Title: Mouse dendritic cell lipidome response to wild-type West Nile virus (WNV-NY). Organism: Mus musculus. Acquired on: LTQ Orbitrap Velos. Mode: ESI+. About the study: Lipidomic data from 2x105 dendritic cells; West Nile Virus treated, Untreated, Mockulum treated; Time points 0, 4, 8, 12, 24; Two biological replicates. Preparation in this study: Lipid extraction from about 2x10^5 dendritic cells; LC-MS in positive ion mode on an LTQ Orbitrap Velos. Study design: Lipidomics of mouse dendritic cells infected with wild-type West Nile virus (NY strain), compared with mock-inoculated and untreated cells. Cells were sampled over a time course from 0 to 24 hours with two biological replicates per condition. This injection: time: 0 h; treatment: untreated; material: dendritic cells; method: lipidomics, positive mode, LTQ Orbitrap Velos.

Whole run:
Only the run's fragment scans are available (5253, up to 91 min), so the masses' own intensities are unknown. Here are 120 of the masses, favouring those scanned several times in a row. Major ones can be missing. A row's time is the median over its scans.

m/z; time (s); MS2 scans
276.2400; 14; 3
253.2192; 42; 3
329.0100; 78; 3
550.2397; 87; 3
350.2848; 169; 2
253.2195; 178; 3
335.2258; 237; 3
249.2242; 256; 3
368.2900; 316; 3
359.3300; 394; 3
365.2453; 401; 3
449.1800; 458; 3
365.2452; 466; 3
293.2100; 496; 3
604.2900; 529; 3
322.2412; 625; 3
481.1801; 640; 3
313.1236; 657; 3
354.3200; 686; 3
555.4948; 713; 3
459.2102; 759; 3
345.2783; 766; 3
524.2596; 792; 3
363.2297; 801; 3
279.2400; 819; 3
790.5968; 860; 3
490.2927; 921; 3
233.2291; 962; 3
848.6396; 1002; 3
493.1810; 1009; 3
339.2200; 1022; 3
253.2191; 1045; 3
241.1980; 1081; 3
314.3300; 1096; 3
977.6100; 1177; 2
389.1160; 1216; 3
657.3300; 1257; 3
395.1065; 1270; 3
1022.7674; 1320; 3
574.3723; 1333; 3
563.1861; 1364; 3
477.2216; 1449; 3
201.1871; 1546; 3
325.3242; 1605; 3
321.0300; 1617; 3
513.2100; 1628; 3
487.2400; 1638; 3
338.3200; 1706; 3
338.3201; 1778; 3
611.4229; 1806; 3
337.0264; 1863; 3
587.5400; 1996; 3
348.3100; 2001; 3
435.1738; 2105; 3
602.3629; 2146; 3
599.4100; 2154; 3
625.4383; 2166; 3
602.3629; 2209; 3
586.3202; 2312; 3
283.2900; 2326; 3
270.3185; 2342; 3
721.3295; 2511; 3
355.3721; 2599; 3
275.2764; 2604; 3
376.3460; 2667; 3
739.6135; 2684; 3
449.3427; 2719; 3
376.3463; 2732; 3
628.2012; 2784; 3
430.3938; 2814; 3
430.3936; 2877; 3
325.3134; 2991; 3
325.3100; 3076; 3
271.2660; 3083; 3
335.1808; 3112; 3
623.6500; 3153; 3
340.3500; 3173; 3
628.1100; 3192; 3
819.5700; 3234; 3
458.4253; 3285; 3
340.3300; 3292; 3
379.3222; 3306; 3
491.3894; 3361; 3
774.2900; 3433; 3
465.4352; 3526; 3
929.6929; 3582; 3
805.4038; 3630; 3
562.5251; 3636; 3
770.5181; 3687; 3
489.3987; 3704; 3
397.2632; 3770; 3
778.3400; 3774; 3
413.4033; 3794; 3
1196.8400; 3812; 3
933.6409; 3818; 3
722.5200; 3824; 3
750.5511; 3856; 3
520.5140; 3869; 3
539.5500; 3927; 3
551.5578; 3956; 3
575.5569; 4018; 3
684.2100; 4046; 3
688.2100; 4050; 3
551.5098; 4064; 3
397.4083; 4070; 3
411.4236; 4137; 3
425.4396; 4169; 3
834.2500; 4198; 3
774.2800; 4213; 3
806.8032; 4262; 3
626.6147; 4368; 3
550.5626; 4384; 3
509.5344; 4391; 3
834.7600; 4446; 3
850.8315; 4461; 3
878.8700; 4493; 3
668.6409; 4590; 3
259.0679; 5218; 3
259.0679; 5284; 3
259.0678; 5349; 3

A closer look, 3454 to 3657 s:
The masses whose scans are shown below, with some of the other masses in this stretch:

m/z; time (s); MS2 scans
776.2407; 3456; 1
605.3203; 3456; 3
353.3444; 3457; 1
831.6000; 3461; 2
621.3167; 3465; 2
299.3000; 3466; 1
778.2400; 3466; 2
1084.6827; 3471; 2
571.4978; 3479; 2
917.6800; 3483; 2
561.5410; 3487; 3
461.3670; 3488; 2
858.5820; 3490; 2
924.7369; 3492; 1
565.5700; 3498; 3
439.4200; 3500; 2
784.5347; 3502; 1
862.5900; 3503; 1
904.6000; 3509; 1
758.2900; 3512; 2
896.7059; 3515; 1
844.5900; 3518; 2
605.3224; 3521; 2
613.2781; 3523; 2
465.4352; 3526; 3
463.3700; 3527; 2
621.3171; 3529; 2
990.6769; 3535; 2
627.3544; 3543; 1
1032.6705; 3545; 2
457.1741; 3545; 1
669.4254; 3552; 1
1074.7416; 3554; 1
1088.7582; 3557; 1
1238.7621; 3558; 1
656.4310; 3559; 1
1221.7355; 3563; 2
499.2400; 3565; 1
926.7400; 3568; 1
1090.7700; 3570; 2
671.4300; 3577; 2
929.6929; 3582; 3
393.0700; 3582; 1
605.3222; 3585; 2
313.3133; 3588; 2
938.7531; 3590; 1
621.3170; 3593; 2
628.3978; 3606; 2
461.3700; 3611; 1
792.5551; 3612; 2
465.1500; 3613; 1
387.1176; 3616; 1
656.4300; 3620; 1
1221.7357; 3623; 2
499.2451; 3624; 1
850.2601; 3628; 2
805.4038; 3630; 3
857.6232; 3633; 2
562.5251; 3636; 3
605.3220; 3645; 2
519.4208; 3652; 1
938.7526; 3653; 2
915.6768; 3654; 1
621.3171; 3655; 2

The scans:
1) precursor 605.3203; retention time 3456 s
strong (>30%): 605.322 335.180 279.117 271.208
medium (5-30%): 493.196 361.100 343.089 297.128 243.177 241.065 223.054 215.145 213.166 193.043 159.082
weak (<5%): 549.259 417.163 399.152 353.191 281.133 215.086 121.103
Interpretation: Peaks explained: 271.208 C19H27O+, 223.054 C11H12O3P+, 215.145 C15H19O+. Bis (2,4-di-tert-butylphenyl) pentaerythritol diphosphite, C33H50O6P2, [M+H]+, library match (level 2). SMILES CC(C)(C)c1ccc(OP2OCC3(CO2)COP(Oc2ccc(C(C)(C)C)cc2C(C)(C)C)OC3)c(C(C)(C)C)c1

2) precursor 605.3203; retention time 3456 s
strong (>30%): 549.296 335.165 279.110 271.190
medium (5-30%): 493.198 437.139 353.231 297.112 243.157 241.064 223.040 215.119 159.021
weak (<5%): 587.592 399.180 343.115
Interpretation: Composition C33H51O6P2+; not identified further. This scan alone may not settle the call.

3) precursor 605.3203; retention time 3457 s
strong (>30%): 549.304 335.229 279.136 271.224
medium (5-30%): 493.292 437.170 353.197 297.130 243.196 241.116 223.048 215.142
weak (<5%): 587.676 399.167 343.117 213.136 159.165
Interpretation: [M+H]+ of C33H50O6P2, probably Bis (2,4-di-tert-butylphenyl) pentaerythritol diphosphite, CC(C)(C)c1ccc(OP2OCC3(CO2)COP(Oc2ccc(C(C)(C)C)cc2C(C)(C)C)OC3)c(C(C)(C)C)c1. This scan alone may not settle the call. Confidence 0.73.
Chance of each structure for C33H50O6P2 [M+H]+: Bis (2,4-di-tert-butylphenyl) pentaerythritol diphosphite, CC(C)(C)c1ccc(OP2OCC3(CO2)COP(Oc2ccc(C(C)(C)C)cc2C(C)(C)C)OC3)c(C(C)(C)C)c1 (0.73); not listed (0.27)

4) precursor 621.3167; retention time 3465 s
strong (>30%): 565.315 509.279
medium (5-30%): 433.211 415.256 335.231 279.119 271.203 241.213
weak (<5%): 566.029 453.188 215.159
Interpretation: Composition C33H51O7P2+; not identified further. This scan alone may not settle the call.

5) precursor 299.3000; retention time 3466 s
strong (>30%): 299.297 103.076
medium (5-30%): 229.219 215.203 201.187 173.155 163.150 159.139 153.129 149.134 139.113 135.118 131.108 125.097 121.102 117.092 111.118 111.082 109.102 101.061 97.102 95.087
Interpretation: Peaks explained: 139.113 C9H15O+, 135.118 C10H15+, 117.092 C6H13O2+, 103.076 C5H11O2+, 97.102 C7H13+, 95.087 C7H11+. [M+H]+ of C19H38O2; a weak lead is Methyl stearate, CCCCCCCCCCCCCCCCCC(=O)OC or something close to it. Confidence 0.51.
Chance of each structure for C19H38O2 [M+H]+: Methyl stearate, CCCCCCCCCCCCCCCCCC(=O)OC (0.29); FA 19:0, CCCCCCCCCCCCCCCCCCC(=O)O (0.03); not listed (0.68)

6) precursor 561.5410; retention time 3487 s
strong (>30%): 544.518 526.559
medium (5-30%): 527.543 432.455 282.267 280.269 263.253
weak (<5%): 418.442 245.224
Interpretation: Ion C36H69N2O2+, likely [M+H]+ of C36H68N2O2; structure open. This scan alone may not settle the call. Confidence 0.75.

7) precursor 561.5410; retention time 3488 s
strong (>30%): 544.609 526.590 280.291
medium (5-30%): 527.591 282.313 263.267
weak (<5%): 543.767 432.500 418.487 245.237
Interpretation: Ion formula probably C36H69N2O2+. This scan alone may not settle the call. Some main peaks are unassigned, so the spectrum may be mixed.

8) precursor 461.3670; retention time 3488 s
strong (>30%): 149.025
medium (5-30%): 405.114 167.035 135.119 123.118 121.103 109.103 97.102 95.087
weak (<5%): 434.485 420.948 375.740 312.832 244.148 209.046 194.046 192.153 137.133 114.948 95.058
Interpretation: Assigned product ions: 149.025 C8H5O3+, 109.103 C8H13+, 95.087 C7H11+. Ion C29H49O4+, likely [M+H]+ of C29H48O4; structure open. Confidence 0.87.
Chance of each structure for C29H48O4 [M+H]+: 1-O-decyl 2-O-undecyl benzene-1,2-dicarboxylate, CCCCCCCCCCCOC(=O)c1ccccc1C(=O)OCCCCCCCCCC (0.19); 2-henicosoxycarbonylbenzoic acid, CCCCCCCCCCCCCCCCCCCCCOC(=O)c1ccccc1C(=O)O (0.07); 1-O-decyl 2-O-(9-methyldecyl) benzene-1,2-dicarboxylate, CCCCCCCCCCOC(=O)c1ccccc1C(=O)OCCCCCCCCC(C)C (0.03); not listed (0.71)

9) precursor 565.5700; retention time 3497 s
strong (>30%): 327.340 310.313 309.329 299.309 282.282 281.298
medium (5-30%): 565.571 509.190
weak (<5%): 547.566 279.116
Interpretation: Assigned ions: 327.340 C20H43N2O+, 310.313 C20H40NO+, 299.309 C18H39N2O+, 282.282 C18H36NO+. [M+H]+ of C36H72N2O2; probably N-[2-(hexadecanoylamino)ethyl]octadecanamide, CCCCCCCCCCCCCCCCCC(=O)NCCNC(=O)CCCCCCCCCCCCCCC or a near isomer. Confidence 0.72.

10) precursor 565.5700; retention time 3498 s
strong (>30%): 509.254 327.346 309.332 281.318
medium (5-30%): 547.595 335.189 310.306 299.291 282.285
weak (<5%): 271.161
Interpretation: Composition C36H73N2O2+; not identified further. This scan alone may not settle the call.

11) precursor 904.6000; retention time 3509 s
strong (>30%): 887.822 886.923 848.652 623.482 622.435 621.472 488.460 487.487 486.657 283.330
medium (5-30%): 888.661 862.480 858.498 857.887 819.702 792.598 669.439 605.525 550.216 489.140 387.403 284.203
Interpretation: Ion formula probably C47H87NO13P+.

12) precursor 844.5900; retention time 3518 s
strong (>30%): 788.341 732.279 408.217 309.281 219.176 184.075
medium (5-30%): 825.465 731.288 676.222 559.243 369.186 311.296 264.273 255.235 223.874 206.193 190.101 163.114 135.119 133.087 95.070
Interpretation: Assigned product ions: 408.217 C18H35NO7P+, 311.296 C20H39O2+, 309.281 C20H37O2+, 255.235 C16H31O2+, 219.176 C15H23O+, 184.075 C5H15NO4P+. Formula only (level 4): ion C49H83NO8P+; adduct uncertain.

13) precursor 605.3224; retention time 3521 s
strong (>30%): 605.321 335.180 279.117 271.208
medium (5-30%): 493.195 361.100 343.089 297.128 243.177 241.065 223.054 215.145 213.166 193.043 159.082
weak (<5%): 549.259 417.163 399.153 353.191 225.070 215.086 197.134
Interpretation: Peaks explained: 271.208 C19H27O+, 223.054 C11H12O3P+, 215.145 C15H19O+. [M+H]+ of C33H50O6P2: Bis (2,4-di-tert-butylphenyl) pentaerythritol diphosphite, CC(C)(C)c1ccc(OP2OCC3(CO2)COP(Oc2ccc(C(C)(C)C)cc2C(C)(C)C)OC3)c(C(C)(C)C)c1, or an isomer much like it. Confidence 0.91.
Chance of each structure for C33H50O6P2 [M+H]+: Bis (2,4-di-tert-butylphenyl) pentaerythritol diphosphite, CC(C)(C)c1ccc(OP2OCC3(CO2)COP(Oc2ccc(C(C)(C)C)cc2C(C)(C)C)OC3)c(C(C)(C)C)c1 (0.41); not listed (0.59)

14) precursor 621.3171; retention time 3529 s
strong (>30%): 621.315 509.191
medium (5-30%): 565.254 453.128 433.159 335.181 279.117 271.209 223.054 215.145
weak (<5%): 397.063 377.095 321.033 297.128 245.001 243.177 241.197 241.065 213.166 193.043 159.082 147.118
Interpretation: Assigned product ions: 509.191 C25H35O7P2+, 271.209 C19H27O+. Ion C33H51O7P2+, likely [M+H]+ of C33H50O7P2; structure open. Confidence 0.96. Class: Benzene and substituted derivatives.

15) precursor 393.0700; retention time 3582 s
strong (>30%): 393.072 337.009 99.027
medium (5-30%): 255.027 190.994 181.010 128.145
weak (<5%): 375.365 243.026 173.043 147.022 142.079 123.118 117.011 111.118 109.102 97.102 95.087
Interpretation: Mass differences fit C4H8 to 337.009. Low-mass fragments fit 128.145 C8H18N+, 109.102 C8H13+, 95.087 C7H11+.

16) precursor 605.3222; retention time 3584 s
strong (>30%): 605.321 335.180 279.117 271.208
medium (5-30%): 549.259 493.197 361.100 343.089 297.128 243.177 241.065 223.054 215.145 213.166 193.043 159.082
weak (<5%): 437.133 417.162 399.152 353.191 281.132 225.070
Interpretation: [M+H]+ of C33H50O6P2: Bis (2,4-di-tert-butylphenyl) pentaerythritol diphosphite, CC(C)(C)c1ccc(OP2OCC3(CO2)COP(Oc2ccc(C(C)(C)C)cc2C(C)(C)C)OC3)c(C(C)(C)C)c1, or an isomer much like it. Confidence 0.91. Class: Benzene and substituted derivatives.
Chance of each structure for C33H50O6P2 [M+H]+: Bis (2,4-di-tert-butylphenyl) pentaerythritol diphosphite, CC(C)(C)c1ccc(OP2OCC3(CO2)COP(Oc2ccc(C(C)(C)C)cc2C(C)(C)C)OC3)c(C(C)(C)C)c1 (0.41); not listed (0.59)

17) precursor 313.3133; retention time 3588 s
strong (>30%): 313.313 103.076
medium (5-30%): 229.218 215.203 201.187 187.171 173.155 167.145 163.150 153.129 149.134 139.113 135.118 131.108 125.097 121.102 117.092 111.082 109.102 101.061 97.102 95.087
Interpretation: Fragments: 139.113 C9H15O+, 135.118 C10H15+, 117.092 C6H13O2+, 103.076 C5H11O2+, 97.102 C7H13+, 95.087 C7H11+. Composition C20H41O2+; not identified further. Confidence 1.00.

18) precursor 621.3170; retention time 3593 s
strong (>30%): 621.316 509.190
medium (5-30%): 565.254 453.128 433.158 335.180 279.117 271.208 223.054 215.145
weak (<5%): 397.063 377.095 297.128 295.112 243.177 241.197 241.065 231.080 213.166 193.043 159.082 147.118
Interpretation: Fragments: 509.190 C25H35O7P2+, 433.158 C19H31O7P2+, 271.208 C19H27O+. Ion C33H51O7P2+, likely [M+H]+ of C33H50O7P2; structure open. Confidence 0.96. Class: Benzene and substituted derivatives.

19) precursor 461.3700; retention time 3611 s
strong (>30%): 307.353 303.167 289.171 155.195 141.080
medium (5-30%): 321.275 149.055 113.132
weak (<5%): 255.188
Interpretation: Ion formula probably C29H49O4+. This scan alone may not settle the call. Some main peaks are unassigned, so the spectrum may be mixed.

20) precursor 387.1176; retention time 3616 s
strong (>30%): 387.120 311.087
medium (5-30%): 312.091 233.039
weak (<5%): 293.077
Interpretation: Tentative formulas, best first: C20H17F2N2O4+, score 0.08.

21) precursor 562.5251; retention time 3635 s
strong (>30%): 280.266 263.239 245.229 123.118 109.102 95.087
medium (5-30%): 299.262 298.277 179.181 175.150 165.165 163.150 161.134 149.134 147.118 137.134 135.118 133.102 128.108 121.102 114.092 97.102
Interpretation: Tentative formulas, best first: C36H68NO3+, score 0.57. Under C36H68NO3+: fragment formulas: 280.266 C18H34NO+, 263.239 C18H31O+, 245.229 C18H29+, 109.102 C8H13+.

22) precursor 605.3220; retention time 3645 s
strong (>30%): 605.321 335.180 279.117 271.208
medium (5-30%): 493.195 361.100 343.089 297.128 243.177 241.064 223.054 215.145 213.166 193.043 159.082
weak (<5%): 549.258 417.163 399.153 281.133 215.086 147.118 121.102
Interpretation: [M+H]+ of C33H50O6P2: Bis (2,4-di-tert-butylphenyl) pentaerythritol diphosphite, CC(C)(C)c1ccc(OP2OCC3(CO2)COP(Oc2ccc(C(C)(C)C)cc2C(C)(C)C)OC3)c(C(C)(C)C)c1, or an isomer much like it. Confidence 0.91.
Chance of each structure for C33H50O6P2 [M+H]+: Bis (2,4-di-tert-butylphenyl) pentaerythritol diphosphite, CC(C)(C)c1ccc(OP2OCC3(CO2)COP(Oc2ccc(C(C)(C)C)cc2C(C)(C)C)OC3)c(C(C)(C)C)c1 (0.41); not listed (0.59)

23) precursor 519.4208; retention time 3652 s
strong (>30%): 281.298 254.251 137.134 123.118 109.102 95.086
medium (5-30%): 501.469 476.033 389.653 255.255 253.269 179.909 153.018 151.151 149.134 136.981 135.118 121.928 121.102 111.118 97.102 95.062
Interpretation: Tentative formulas, best first: C31H55N2O4+, score 0.32. Low-mass fragments fit 137.134 C10H17+, 135.118 C10H15+, 111.118 C8H15+, 109.102 C8H13+, 97.102 C7H13+.

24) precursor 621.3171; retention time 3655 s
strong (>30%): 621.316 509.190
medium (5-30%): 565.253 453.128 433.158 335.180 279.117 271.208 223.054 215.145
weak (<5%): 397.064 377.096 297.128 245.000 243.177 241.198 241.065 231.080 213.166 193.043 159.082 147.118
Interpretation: Ion C33H51O7P2+, likely [M+H]+ of C33H50O7P2; structure open. Confidence 0.96.

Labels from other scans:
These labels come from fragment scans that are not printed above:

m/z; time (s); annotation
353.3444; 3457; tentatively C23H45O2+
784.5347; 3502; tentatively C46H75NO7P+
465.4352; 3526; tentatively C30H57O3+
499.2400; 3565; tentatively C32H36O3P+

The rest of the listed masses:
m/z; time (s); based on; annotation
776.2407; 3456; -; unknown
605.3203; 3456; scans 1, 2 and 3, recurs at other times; putatively Bis (2,4-di-tert-butylphenyl) pentaerythritol diphosphite, C33H50O6P2 [M+H]+, usually a lab contaminant (perhaps background, or a peak's tail)
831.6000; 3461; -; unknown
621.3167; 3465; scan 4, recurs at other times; probably C33H51O7P2+ (perhaps background, or a peak's tail)
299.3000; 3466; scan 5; tentatively Methyl stearate or an isomer, C19H38O2 [M+H]+
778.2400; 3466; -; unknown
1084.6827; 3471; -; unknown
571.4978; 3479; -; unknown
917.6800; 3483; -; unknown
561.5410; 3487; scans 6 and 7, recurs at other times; probably C36H68N2O2 [M+H]+ (perhaps background, or a peak's tail)
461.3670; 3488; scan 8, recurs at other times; probably C29H48O4 [M+H]+ (perhaps background, or a peak's tail)
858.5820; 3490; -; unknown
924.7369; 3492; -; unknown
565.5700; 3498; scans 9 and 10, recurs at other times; likely N-[2-(hexadecanoylamino)ethyl]octadecanamide or an isomer, C36H72N2O2 [M+H]+, usually a lab contaminant (perhaps background, or a peak's tail)
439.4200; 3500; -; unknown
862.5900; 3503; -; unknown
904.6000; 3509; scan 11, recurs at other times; tentatively C47H87NO13P+ (perhaps background, or a peak's tail)
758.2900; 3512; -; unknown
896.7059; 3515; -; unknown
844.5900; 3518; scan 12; C49H83NO8P+
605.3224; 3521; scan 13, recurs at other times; Bis (2,4-di-tert-butylphenyl) pentaerythritol diphosphite or an isomer, C33H50O6P2 [M+H]+, usually a lab contaminant (perhaps background, or a peak's tail)
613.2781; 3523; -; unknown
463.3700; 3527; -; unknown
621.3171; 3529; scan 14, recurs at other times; probably C33H50O7P2 [M+H]+ (perhaps background, or a peak's tail)
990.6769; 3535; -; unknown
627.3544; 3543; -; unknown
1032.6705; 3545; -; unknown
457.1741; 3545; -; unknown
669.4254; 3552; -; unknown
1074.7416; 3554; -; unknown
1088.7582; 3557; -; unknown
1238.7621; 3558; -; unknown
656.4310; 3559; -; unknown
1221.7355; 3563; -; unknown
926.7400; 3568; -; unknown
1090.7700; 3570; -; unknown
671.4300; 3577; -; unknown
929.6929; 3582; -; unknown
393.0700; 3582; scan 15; unknown
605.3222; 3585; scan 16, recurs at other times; Bis (2,4-di-tert-butylphenyl) pentaerythritol diphosphite or an isomer, C33H50O6P2 [M+H]+, usually a lab contaminant (perhaps background, or a peak's tail)
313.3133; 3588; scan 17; C20H41O2+
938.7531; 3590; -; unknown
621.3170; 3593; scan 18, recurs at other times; probably C33H50O7P2 [M+H]+ (perhaps background, or a peak's tail)
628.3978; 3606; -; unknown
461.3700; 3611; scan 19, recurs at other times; tentatively C29H49O4+ (the spectrum may be mixed) (perhaps background, or a peak's tail)
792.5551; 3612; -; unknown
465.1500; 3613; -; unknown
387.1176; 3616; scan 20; unknown
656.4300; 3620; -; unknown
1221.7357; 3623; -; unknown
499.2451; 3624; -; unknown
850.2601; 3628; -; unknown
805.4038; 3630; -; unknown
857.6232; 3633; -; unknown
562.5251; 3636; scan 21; unknown
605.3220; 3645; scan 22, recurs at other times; Bis (2,4-di-tert-butylphenyl) pentaerythritol diphosphite or an isomer, C33H50O6P2 [M+H]+, usually a lab contaminant (perhaps background, or a peak's tail)
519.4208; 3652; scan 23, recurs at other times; unknown (perhaps background, or a peak's tail)
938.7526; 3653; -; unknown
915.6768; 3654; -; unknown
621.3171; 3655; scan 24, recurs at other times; probably C33H50O7P2 [M+H]+ (perhaps background, or a peak's tail)